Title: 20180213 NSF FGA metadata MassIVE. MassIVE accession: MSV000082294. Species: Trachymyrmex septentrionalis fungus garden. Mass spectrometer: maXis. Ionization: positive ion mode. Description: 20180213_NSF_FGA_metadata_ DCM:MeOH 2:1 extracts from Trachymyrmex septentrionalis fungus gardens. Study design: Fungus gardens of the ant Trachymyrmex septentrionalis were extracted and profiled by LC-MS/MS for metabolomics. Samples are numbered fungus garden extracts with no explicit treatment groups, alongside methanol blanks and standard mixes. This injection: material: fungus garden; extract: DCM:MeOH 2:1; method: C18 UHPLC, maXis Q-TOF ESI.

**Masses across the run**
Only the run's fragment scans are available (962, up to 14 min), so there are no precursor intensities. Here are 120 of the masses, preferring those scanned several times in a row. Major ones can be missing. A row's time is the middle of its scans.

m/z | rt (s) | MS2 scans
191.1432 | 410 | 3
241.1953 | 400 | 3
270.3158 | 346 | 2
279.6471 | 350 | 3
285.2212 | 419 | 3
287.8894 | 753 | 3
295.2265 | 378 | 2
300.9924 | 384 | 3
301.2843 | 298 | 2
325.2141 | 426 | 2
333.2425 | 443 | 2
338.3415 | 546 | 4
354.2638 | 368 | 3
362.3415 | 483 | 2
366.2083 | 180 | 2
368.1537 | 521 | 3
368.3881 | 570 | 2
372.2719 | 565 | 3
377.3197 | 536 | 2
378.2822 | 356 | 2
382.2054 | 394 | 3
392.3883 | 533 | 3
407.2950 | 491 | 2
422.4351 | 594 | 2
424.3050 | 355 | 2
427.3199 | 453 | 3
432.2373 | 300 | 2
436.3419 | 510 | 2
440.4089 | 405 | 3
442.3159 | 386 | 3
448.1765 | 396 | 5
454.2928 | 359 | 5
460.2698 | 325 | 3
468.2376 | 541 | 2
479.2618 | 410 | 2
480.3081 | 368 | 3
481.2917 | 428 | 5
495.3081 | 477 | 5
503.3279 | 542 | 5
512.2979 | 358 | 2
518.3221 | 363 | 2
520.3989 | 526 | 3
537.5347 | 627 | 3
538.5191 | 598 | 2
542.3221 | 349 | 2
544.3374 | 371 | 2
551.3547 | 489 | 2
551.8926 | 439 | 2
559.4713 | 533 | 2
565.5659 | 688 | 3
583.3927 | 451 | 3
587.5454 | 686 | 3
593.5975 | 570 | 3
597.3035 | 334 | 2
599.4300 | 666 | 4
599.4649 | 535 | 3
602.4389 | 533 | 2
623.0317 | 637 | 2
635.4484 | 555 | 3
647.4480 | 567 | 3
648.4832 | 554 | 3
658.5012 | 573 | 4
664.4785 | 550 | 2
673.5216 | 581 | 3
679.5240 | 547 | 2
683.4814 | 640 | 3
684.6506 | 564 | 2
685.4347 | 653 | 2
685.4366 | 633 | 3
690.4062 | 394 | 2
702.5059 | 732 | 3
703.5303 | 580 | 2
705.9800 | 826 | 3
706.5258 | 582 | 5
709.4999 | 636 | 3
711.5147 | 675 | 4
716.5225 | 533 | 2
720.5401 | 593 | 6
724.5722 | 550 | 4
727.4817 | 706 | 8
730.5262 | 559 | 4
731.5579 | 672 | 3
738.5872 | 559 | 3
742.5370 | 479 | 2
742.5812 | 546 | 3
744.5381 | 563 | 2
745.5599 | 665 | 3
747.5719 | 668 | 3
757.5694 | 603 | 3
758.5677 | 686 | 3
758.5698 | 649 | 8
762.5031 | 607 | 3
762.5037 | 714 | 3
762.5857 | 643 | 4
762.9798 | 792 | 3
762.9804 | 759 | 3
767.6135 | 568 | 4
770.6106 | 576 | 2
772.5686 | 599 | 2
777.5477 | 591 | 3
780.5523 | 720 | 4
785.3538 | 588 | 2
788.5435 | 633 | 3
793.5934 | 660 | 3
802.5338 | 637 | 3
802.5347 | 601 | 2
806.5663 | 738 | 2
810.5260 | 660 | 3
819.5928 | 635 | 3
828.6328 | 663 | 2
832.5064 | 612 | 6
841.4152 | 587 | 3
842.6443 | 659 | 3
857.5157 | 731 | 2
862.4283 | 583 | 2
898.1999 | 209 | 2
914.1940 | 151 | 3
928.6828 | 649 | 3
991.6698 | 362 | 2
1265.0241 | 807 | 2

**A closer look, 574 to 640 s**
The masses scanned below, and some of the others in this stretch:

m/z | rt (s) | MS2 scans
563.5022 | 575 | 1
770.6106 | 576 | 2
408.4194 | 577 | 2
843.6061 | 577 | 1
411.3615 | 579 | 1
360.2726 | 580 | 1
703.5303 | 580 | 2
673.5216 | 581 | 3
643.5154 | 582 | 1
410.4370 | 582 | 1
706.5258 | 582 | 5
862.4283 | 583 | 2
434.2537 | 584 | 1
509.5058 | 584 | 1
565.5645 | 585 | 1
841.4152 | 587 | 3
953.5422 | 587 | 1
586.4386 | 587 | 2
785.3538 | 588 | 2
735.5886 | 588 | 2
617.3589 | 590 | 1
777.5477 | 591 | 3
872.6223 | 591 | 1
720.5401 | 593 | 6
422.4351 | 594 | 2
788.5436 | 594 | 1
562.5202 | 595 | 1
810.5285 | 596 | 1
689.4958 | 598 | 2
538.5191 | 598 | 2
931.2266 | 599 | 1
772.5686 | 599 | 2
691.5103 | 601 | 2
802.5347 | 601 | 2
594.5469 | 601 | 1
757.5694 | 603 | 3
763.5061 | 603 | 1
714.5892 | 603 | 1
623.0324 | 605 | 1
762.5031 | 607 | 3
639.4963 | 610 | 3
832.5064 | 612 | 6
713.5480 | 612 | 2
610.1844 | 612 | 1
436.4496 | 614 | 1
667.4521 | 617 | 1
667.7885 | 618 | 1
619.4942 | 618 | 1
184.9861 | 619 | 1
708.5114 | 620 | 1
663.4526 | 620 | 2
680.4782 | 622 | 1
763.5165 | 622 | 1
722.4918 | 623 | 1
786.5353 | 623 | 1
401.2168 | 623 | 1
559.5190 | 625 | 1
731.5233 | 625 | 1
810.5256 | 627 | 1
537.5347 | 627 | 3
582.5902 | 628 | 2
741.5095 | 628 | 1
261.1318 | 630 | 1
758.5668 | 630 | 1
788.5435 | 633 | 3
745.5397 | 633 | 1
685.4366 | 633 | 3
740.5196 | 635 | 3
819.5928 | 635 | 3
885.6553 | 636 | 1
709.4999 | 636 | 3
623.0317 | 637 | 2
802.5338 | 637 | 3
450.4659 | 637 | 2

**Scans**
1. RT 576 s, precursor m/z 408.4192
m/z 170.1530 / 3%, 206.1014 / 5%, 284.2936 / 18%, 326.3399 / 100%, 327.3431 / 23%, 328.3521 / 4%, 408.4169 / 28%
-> Likely formula C27H53NO ([M+H]+, ion C27H54NO+).
Assigned peaks: 284.2936: C18H38NO+ | 326.3399: C21H44NO+ (C6H10 lost) | 408.4169: C27H54NO+ (precursor)

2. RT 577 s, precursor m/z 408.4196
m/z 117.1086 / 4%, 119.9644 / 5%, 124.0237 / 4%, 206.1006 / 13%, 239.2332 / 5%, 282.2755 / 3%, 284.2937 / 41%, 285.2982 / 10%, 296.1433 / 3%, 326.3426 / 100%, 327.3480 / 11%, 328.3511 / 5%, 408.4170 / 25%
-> Likely formula C27H53NO ([M+H]+, ion C27H54NO+). This scan alone may not settle the call.
Possible structures for C27H53NO [M+H]+ (probability): 10% CCCCCCCCCCCCCCCCCC(=O)N(C(C)C)C1CCCCC1 (in silico) | 90% not listed
Assigned peaks: 284.2937: C18H38NO+ | 326.3426: C21H44NO+ (C6H10 lost) | 408.4170: C27H54NO+ (precursor)

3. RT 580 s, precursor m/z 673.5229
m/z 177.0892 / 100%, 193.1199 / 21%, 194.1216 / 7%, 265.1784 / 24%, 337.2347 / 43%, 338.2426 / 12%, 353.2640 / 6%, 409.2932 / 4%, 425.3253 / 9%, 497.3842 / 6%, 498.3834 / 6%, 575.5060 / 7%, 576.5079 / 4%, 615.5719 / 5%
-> Formula candidates: C35H75N2NaO6P+ 0.09. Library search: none.

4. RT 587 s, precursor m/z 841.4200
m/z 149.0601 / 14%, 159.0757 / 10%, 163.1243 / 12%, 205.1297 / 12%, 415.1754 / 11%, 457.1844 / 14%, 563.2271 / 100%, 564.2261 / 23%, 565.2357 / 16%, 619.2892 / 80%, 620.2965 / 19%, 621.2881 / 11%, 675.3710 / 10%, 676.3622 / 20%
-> [M+H]+ of C49H60O12; best candidate, uncertain: CC(C)(C)c1cc(CCC(=O)OCC(COC(=O)CCc2ccc(O)cc2)(COC(=O)CCc2ccc(O)cc2)COC(=O)CCc2ccc(O)cc2)cc(C(C)(C)C)c1O. This scan alone may not settle the call.
Possible structures for C49H60O12 [M+H]+ (probability): 55% CC(C)(C)c1cc(CCC(=O)OCC(COC(=O)CCc2ccc(O)cc2)(COC(=O)CCc2ccc(O)cc2)COC(=O)CCc2ccc(O)cc2)cc(C(C)(C)C)c1O | 45% not listed
Assigned peaks: 149.0601: C9H9O2+ | 415.1754: C23H27O7+ | 457.1844: C25H29O8+ | 563.2271: C32H35O9+ | 619.2892: C36H43O9+

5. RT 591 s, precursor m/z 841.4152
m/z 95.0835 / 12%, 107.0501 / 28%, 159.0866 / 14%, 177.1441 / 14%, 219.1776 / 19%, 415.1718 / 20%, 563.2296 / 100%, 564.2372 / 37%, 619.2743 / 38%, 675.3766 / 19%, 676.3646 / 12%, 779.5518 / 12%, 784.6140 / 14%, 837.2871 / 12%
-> Ion formula probably C49H61O12+. This scan alone may not settle the call.
Possible structures for C49H60O12 [M+H]+ (probability): 23% CC(C)(C)c1cc(CCC(=O)OCC(COC(=O)CCc2ccc(O)cc2)(COC(=O)CCc2ccc(O)cc2)COC(=O)CCc2ccc(O)cc2)cc(C(C)(C)C)c1O | 77% not listed
Assigned peaks: 107.0501: C7H7O+ | 563.2296: C32H35O9+ | 619.2743: C32H43O12+

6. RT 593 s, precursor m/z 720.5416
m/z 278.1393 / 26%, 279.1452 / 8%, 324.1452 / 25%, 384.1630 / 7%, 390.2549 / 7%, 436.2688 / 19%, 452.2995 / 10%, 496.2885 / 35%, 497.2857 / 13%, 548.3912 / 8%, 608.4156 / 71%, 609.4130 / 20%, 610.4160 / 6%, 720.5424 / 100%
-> Formula candidates: C42H74NO8+ 0.26. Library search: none.

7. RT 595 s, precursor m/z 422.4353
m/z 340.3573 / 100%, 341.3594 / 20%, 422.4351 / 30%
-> Likely N-cyclohexyldocosanamide, CCCCCCCCCCCCCCCCCCCCCC(=O)NC1CCCCC1 or a close isomer (C28H55NO, [M+H]+).
Assigned peaks: 340.3573: C22H46NO+ (C6H10 lost) | 422.4351: C28H56NO+ (precursor)

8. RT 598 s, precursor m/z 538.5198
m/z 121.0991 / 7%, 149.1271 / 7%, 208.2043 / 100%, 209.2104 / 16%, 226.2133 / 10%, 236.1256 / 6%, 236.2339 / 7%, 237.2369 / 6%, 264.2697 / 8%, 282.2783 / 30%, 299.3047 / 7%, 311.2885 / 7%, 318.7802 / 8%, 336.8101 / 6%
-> A weak lead: Cer 34:1;O2, C34H67NO3, [M+H]+.
Assigned peaks: 208.2043: C14H26N+ | 264.2697: C18H34N+ | 282.2783: C18H36NO+

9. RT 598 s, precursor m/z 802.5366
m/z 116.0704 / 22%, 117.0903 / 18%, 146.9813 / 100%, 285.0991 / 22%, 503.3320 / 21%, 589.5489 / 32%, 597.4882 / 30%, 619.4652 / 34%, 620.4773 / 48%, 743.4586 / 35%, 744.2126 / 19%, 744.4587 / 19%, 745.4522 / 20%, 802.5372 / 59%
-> A weak lead: PC 36:5, C44H78NO8P, [M+Na]+. This ion alone may not settle the call.
Assigned peaks: 116.0704: C5H10NO2+ | 117.0903: C6H13O2+ | 146.9813: C2H5NaO4P+ | 743.4586: C41H69NaO8P+ (C3H9N lost) | 744.4587: C40H68NNaO8P+ (C4H10 lost) | 802.5372: C44H78NNaO8P+ (precursor)

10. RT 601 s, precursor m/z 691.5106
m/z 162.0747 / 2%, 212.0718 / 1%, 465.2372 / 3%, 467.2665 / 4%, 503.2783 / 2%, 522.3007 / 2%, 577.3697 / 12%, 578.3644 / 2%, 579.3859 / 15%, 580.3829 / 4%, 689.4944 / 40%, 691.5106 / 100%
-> Ion formula probably C39H72NaO8+. This ion alone may not settle the call.

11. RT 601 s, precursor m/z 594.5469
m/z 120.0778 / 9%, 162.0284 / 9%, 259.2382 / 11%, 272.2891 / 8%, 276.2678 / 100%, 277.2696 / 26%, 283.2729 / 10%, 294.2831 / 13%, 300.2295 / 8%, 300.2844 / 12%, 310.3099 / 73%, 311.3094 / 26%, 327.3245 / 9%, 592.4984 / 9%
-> Ion formula probably C37H72NO4+.
Assigned peaks: 276.2678: C19H34N+ | 310.3099: C20H40NO+ | 327.3245: C21H43O2+

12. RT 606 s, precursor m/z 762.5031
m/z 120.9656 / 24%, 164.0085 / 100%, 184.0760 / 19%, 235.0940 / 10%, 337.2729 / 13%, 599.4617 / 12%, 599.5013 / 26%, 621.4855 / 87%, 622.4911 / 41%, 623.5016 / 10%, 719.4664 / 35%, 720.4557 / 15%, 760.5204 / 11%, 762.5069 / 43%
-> Ion formula probably C41H74NNaO8P+.
Assigned peaks: 164.0085: C2H8NNaO4P+ | 184.0760: C12H10NO+ | 719.4664: C39H69NaO8P+ (C2H5N lost) | 720.4557: C38H68NNaO8P+ (C3H6 lost) | 762.5069: C41H74NNaO8P+ (precursor)

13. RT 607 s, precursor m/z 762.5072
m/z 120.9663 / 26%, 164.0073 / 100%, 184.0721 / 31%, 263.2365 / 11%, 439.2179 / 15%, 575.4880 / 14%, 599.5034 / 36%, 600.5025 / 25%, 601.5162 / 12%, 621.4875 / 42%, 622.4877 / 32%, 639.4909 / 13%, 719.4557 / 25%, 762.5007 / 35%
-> The ion is C41H74NNaO8P+.
Assigned peaks: 164.0073: C2H8NNaO4P+ | 263.2365: C18H31O+ | 622.4877: C35H70NNaO4P+ | 719.4557: C39H69NaO8P+ (C2H5N lost) | 762.5007: C41H74NNaO8P+ (precursor)

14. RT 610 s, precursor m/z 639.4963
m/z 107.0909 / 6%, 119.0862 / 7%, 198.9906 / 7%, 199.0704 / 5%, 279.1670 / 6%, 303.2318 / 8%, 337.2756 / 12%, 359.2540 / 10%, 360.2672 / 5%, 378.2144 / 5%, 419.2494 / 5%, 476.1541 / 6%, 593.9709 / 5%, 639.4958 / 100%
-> Ion formula probably C41H67O5+.

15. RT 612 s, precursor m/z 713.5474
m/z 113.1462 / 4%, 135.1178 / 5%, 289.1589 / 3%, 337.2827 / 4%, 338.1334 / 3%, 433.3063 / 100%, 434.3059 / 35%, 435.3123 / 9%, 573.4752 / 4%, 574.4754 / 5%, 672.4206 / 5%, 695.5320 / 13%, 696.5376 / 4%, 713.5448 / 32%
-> Ion formula probably C46H74NaO4+.
Assigned peaks: 135.1178: C10H15+ | 695.5320: C46H72NaO3+ (H2O lost) | 713.5448: C46H74NaO4+ (precursor)

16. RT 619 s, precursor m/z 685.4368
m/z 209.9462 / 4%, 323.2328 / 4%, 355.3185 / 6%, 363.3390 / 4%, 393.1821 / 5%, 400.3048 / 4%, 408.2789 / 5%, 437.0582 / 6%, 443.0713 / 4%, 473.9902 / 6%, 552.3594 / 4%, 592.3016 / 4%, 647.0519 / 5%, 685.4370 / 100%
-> The ion is C42H63NaO4P+. This ion alone may not settle the call.

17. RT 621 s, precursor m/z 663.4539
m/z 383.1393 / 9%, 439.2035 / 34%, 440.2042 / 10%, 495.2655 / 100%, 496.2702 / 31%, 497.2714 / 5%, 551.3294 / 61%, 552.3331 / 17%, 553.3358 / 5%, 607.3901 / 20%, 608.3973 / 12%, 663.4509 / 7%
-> C42H63O4P, seen as [M+H]+. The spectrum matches Tris(2,4-di-tert-butylphenyl)phosphate, CC(C)(C)c1cc(C(C)(C)C)ccc1OP(=O)(Oc1ccc(C(C)(C)C)cc1C(C)(C)C)Oc1ccc(C(C)(C)C)cc1C(C)(C)C (MSI level 2).
Assigned peaks: 383.1393: C22H24O4P+ | 439.2035: C26H32O4P+ | 495.2655: C30H40O4P+ | 551.3294: C34H48O4P+ | 607.3901: C38H56O4P+ (C4H8 lost) | 663.4509: C42H64O4P+ (precursor)

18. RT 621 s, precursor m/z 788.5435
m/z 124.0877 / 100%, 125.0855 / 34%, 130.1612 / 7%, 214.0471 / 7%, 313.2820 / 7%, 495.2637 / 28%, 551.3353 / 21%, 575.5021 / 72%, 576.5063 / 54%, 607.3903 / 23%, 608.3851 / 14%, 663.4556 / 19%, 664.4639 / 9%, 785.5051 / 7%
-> The ion is C42H79NO10P+.
Assigned peaks: 214.0471: C5H13NO6P+ | 551.3353: C27H52O9P+ | 575.5021: C37H67O4+ | 576.5063: C33H71NO4P+ | 607.3903: C31H60O9P+ | 663.4556: C35H68O9P+

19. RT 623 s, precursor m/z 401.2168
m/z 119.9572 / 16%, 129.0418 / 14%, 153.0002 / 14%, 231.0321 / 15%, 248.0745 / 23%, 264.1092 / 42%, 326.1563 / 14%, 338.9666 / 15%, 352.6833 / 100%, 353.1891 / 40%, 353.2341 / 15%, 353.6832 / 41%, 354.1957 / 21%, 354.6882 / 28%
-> No formula scored well. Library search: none.

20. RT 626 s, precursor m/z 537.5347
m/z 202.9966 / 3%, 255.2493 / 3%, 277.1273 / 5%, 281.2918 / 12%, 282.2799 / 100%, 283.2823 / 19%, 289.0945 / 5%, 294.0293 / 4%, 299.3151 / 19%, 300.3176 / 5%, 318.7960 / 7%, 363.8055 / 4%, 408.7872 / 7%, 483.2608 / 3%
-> Ion formula probably C34H69N2O2+.
Possible structures for C34H68N2O2 [M+H]+ (probability): 38% N-[2-(hexadecanoylamino)ethyl]hexadecanamide, CCCCCCCCCCCCCCCC(=O)NCCNC(=O)CCCCCCCCCCCCCCC | 8% 2-hexyl-N-[2-(2-hexyldecanoylamino)ethyl]decanamide, CCCCCCCCC(CCCCCC)C(=O)NCCNC(=O)C(CCCCCC)CCCCCCCC | 54% not listed
Assigned peaks: 282.2799: C18H36NO+

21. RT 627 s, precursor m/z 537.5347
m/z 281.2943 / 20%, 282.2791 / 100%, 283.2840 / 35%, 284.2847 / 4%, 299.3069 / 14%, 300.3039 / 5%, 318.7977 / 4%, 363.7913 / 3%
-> [M+H]+ of C34H68N2O2; a weak lead is N-[2-(hexadecanoylamino)ethyl]hexadecanamide, CCCCCCCCCCCCCCCC(=O)NCCNC(=O)CCCCCCCCCCCCCCC or something close to it.
Assigned peaks: 281.2943: C18H37N2+ | 282.2791: C18H36NO+ | 299.3069: C18H39N2O+

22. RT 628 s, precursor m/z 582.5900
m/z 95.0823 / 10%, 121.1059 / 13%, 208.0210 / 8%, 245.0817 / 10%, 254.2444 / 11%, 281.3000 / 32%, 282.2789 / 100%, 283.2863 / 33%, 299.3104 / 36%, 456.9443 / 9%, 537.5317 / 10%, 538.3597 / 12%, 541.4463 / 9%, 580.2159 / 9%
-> [M+NH4]+ of C36H72N2O2; a weak lead is N-[2-(hexadecanoylamino)ethyl]octadecanamide, CCCCCCCCCCCCCCCCCC(=O)NCCNC(=O)CCCCCCCCCCCCCCC or something close to it. This scan alone may not settle the call.
Assigned peaks: 282.2789: C18H36NO+ | 537.5317: C34H69N2O2+ (C2H7N lost)

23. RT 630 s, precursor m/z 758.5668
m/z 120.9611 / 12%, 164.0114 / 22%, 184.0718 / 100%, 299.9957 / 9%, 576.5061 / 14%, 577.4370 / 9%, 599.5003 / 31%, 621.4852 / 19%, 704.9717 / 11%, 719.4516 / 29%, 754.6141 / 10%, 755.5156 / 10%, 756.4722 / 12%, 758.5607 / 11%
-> Lipid: PC 34:2 (C42H80NO8P, [M+H]+).
Assigned peaks: 184.0718: C5H15NO4P+ | 576.5061: C33H71NO4P+ | 599.5003: C39H67O4+ | 758.5607: C42H81NO8P+ (precursor)

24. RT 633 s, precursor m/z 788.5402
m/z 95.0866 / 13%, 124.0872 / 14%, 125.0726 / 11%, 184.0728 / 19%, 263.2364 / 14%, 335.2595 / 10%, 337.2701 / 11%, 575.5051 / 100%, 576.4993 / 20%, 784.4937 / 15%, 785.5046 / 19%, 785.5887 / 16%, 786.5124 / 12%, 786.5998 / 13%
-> Likely formula C42H78NO10P ([M+H]+, ion C42H79NO10P+).
Assigned peaks: 95.0866: C7H11+ | 184.0728: C5H15NO4P+ | 263.2364: C18H31O+ | 337.2701: C21H37O3+ | 576.4993: C36H66NO4+

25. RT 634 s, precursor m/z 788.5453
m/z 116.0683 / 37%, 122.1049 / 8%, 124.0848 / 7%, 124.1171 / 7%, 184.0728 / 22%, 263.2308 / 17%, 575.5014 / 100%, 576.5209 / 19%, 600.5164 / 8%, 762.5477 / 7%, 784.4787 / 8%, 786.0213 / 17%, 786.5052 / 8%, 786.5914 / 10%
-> Likely formula C42H78NO10P ([M+H]+, ion C42H79NO10P+). Class: Glycerophospholipids.
Possible structures for C42H78NO10P [M+H]+ (probability): 20% CCCCCC=CCC=CCCCCCCCC(=O)OC(COC(=O)CCCCCCCCCCCCCCC)COP(=O)(O)OCCNC(C)C(=O)O | 80% not listed
Assigned peaks: 184.0728: C5H15NO4P+ | 575.5014: C37H67O4+ | 600.5164: C35H70NO6+

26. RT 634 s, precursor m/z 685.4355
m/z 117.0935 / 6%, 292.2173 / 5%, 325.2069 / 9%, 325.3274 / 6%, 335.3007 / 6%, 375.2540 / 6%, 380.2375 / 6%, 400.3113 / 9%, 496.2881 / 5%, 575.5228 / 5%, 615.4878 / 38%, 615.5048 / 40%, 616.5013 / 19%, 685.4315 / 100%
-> Ion formula probably C42H63NaO4P+. This ion alone may not settle the call.

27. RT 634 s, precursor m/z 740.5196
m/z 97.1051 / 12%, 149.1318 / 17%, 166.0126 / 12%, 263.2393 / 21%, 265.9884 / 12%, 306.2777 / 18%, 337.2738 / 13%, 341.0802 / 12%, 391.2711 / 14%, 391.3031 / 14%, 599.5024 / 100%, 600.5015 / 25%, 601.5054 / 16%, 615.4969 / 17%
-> [M+H]+ of PE 36:4, C41H74NO8P (rule-based lipid annotation).
Assigned peaks: 149.1318: C11H17+ | 166.0126: C7H4NO4+ | 306.2777: C20H36NO+ | 337.2738: C21H37O3+ | 599.5024: C39H67O4+ | 615.4969: C39H67O5+

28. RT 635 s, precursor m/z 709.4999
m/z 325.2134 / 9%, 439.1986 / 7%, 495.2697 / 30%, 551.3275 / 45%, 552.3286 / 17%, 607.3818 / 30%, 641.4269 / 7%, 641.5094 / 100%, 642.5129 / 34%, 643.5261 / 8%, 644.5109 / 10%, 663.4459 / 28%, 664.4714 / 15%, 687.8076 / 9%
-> Ion formula probably C37H74O10P+. This ion alone may not settle the call. Much of the strong signal is not assigned to this ion.

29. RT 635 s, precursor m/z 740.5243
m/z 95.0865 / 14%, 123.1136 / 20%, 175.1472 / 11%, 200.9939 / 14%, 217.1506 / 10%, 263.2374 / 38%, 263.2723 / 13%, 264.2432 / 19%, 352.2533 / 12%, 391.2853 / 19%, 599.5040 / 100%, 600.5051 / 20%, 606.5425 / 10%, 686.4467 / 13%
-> Fragments are those of a phosphatidylethanolamine. Mass fits PE 36:4, C41H74NO8P, as [M+H]+.
Assigned peaks: 95.0865: C7H11+ | 175.1472: C13H19+ | 200.9939: C7H6O5P+ | 263.2374: C18H31O+ | 263.2723: C19H35+ | 391.2853: C24H39O4+ | 599.5040: C39H67O4+ | 606.5425: C38H72NO4+

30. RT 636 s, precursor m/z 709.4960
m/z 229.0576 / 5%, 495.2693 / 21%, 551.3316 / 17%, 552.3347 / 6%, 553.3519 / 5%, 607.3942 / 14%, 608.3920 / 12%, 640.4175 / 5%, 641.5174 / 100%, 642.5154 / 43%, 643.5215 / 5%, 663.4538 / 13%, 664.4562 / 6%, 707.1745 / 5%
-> Ion formula probably C37H74O10P+. This ion alone may not settle the call.

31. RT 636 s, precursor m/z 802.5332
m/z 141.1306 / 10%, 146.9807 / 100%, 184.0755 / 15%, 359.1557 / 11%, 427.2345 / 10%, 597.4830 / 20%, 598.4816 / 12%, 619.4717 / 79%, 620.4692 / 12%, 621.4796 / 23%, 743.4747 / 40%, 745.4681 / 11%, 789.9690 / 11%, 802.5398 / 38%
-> Likely formula C44H78NO8P ([M+Na]+, ion C44H78NNaO8P+).
Assigned peaks: 146.9807: C2H5NaO4P+ | 184.0755: C12H10NO+ | 802.5398: C44H78NNaO8P+ (precursor)

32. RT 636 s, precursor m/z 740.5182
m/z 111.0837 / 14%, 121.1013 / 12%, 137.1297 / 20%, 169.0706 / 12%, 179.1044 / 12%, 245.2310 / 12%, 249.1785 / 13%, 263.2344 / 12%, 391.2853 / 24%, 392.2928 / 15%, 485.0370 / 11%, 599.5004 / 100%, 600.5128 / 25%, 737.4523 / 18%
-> PE 36:4, C41H74NO8P, [M+H]+; phosphatidylethanolamine by its class-specific fragments.
Assigned peaks: 121.1013: C9H13+ | 263.2344: C18H31O+ | 391.2853: C24H39O4+ | 599.5004: C39H67O4+ | 600.5128: C35H71NO4P+

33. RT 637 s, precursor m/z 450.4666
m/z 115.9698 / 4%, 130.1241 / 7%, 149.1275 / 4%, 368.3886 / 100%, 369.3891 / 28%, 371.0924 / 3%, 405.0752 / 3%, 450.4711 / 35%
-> Ion formula probably C30H60NO+. This scan alone may not settle the call.
Assigned peaks: 368.3886: C24H50NO+ (C6H10 lost) | 450.4711: C30H60NO+ (precursor)

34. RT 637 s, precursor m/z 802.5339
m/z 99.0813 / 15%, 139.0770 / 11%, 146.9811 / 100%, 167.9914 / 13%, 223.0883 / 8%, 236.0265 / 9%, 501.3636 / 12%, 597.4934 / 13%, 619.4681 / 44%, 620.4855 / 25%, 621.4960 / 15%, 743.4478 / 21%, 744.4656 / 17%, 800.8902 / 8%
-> Likely formula C44H78NO8P ([M+Na]+, ion C44H78NNaO8P+).
Assigned peaks: 99.0813: C6H11O+ | 146.9811: C2H5NaO4P+ | 501.3636: C26H55NaO5P+

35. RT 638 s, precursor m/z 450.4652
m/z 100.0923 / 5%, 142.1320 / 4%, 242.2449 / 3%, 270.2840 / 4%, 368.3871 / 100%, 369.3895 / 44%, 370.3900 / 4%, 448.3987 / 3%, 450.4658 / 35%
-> Likely formula C30H59NO ([M+H]+, ion C30H60NO+).
Assigned peaks: 368.3871: C24H50NO+ (C6H10 lost) | 450.4658: C30H60NO+ (precursor)

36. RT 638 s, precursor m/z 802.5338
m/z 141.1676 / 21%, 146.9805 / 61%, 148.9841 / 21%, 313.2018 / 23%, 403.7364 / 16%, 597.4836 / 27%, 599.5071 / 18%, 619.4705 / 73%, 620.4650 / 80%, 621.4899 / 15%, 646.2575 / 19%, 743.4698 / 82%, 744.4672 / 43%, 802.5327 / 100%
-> Ion formula probably C44H78NNaO8P+. Class: Glycerophospholipids.
Assigned peaks: 146.9805: C2H5NaO4P+ | 313.2018: C17H29O5+ | 621.4899: C41H65O4+ | 802.5327: C44H78NNaO8P+ (precursor)

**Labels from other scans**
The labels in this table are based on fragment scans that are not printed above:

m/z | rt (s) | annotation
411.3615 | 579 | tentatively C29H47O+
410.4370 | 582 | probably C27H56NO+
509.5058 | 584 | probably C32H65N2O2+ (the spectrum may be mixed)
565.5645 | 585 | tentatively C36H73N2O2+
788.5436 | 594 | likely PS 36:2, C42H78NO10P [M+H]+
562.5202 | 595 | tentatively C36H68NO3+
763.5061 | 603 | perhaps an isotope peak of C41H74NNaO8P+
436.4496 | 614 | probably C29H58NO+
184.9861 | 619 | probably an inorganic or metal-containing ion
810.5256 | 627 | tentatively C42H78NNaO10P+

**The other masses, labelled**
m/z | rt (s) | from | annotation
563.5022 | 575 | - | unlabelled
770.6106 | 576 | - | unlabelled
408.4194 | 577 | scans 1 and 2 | probably C27H53NO [M+H]+
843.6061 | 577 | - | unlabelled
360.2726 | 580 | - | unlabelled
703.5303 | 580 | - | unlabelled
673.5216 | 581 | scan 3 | unlabelled
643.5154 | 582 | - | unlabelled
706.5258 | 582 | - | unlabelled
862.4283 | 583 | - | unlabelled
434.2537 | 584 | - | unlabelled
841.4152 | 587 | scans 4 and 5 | tentatively CC(C)(C)c1cc(CCC(=O)OCC(COC(=O)CCc2ccc(O)cc2)(COC(=O)CCc2ccc(O)cc2)COC(=O)CCc2ccc(O)cc2)cc(C(C)(C)C)c1O, C49H60O12 [M+H]+, usually a lab contaminant
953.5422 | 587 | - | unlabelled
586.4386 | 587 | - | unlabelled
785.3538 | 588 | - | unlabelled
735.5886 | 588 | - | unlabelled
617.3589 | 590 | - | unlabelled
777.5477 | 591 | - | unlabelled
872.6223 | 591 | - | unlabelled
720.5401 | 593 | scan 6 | unlabelled
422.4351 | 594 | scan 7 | likely N-cyclohexyldocosanamide or an isomer, C28H55NO [M+H]+, usually a lab contaminant
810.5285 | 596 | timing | probably [M+Na]+ of the molecule that gives 788.5436 (likely PS 36:2)
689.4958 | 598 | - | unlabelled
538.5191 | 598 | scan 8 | tentatively Cer 34:1;O2, C34H67NO3 [M+H]+
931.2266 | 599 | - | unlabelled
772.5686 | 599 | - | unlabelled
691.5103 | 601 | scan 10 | tentatively C39H72NaO8+
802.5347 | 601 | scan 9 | tentatively PC 36:5, C44H78NO8P [M+Na]+
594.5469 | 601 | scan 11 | tentatively C37H72NO4+
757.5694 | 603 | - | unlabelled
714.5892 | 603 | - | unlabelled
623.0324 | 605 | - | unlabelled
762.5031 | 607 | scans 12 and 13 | tentatively C41H74NNaO8P+
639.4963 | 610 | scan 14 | tentatively C41H67O5+
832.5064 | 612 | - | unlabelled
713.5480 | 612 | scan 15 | tentatively C46H74NaO4+
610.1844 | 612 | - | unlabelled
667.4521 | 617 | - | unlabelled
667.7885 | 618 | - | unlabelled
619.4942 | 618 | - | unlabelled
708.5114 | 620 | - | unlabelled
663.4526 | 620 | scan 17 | putatively Tris(2,4-di-tert-butylphenyl)phosphate, C42H63O4P [M+H]+, usually a lab contaminant
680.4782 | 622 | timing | probably [M+NH4]+ of the molecule that gives 663.4526 (putatively Tris(2,4-di-tert-butylphenyl)phosphate), usually a lab contaminant
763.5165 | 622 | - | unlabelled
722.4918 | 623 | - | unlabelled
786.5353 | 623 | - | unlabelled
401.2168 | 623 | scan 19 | unlabelled
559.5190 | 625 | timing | probably [M+Na]+ of the molecule that gives 537.5347 (tentatively N-[2-(hexadecanoylamino)ethyl]hexadecanamide or an isomer), usually a lab contaminant
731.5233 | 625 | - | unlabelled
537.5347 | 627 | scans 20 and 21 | tentatively N-[2-(hexadecanoylamino)ethyl]hexadecanamide or an isomer, C34H68N2O2 [M+H]+, usually a lab contaminant
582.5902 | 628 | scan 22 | tentatively N-[2-(hexadecanoylamino)ethyl]octadecanamide or an isomer, C36H72N2O2 [M+NH4]+, usually a lab contaminant
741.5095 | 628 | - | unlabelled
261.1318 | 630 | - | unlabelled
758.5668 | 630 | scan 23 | PC 34:2, C42H80NO8P [M+H]+
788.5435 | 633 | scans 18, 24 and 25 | probably C42H78NO10P [M+H]+
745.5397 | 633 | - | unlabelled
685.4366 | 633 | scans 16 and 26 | probably C42H63NaO4P+
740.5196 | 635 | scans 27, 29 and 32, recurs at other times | PE 36:4, C41H74NO8P [M+H]+ (perhaps background, or a peak's tail)
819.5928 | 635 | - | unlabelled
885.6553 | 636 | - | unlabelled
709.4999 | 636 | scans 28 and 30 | tentatively C37H74O10P+ (the spectrum may be mixed)
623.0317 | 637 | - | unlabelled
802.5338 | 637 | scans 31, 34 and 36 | probably C44H78NO8P [M+Na]+
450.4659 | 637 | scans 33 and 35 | probably C30H59NO [M+H]+

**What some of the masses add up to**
- At 594 s, 2 masses probably come from one molecule, likely PS 36:2 (C42H78NO10P): 788.5436 [M+H]+ and 810.5285 [M+Na]+.
- At 620 s, 2 masses probably come from one molecule, putatively Tris(2,4-di-tert-butylphenyl)phosphate (C42H63O4P), usually a lab contaminant: 663.4526 [M+H]+ and 680.4782 [M+NH4]+.
- At 627 s, 2 masses probably come from one molecule, tentatively N-[2-(hexadecanoylamino)ethyl]hexadecanamide or an isomer (C34H68N2O2), usually a lab contaminant: 537.5347 [M+H]+ and 559.5190 [M+Na]+.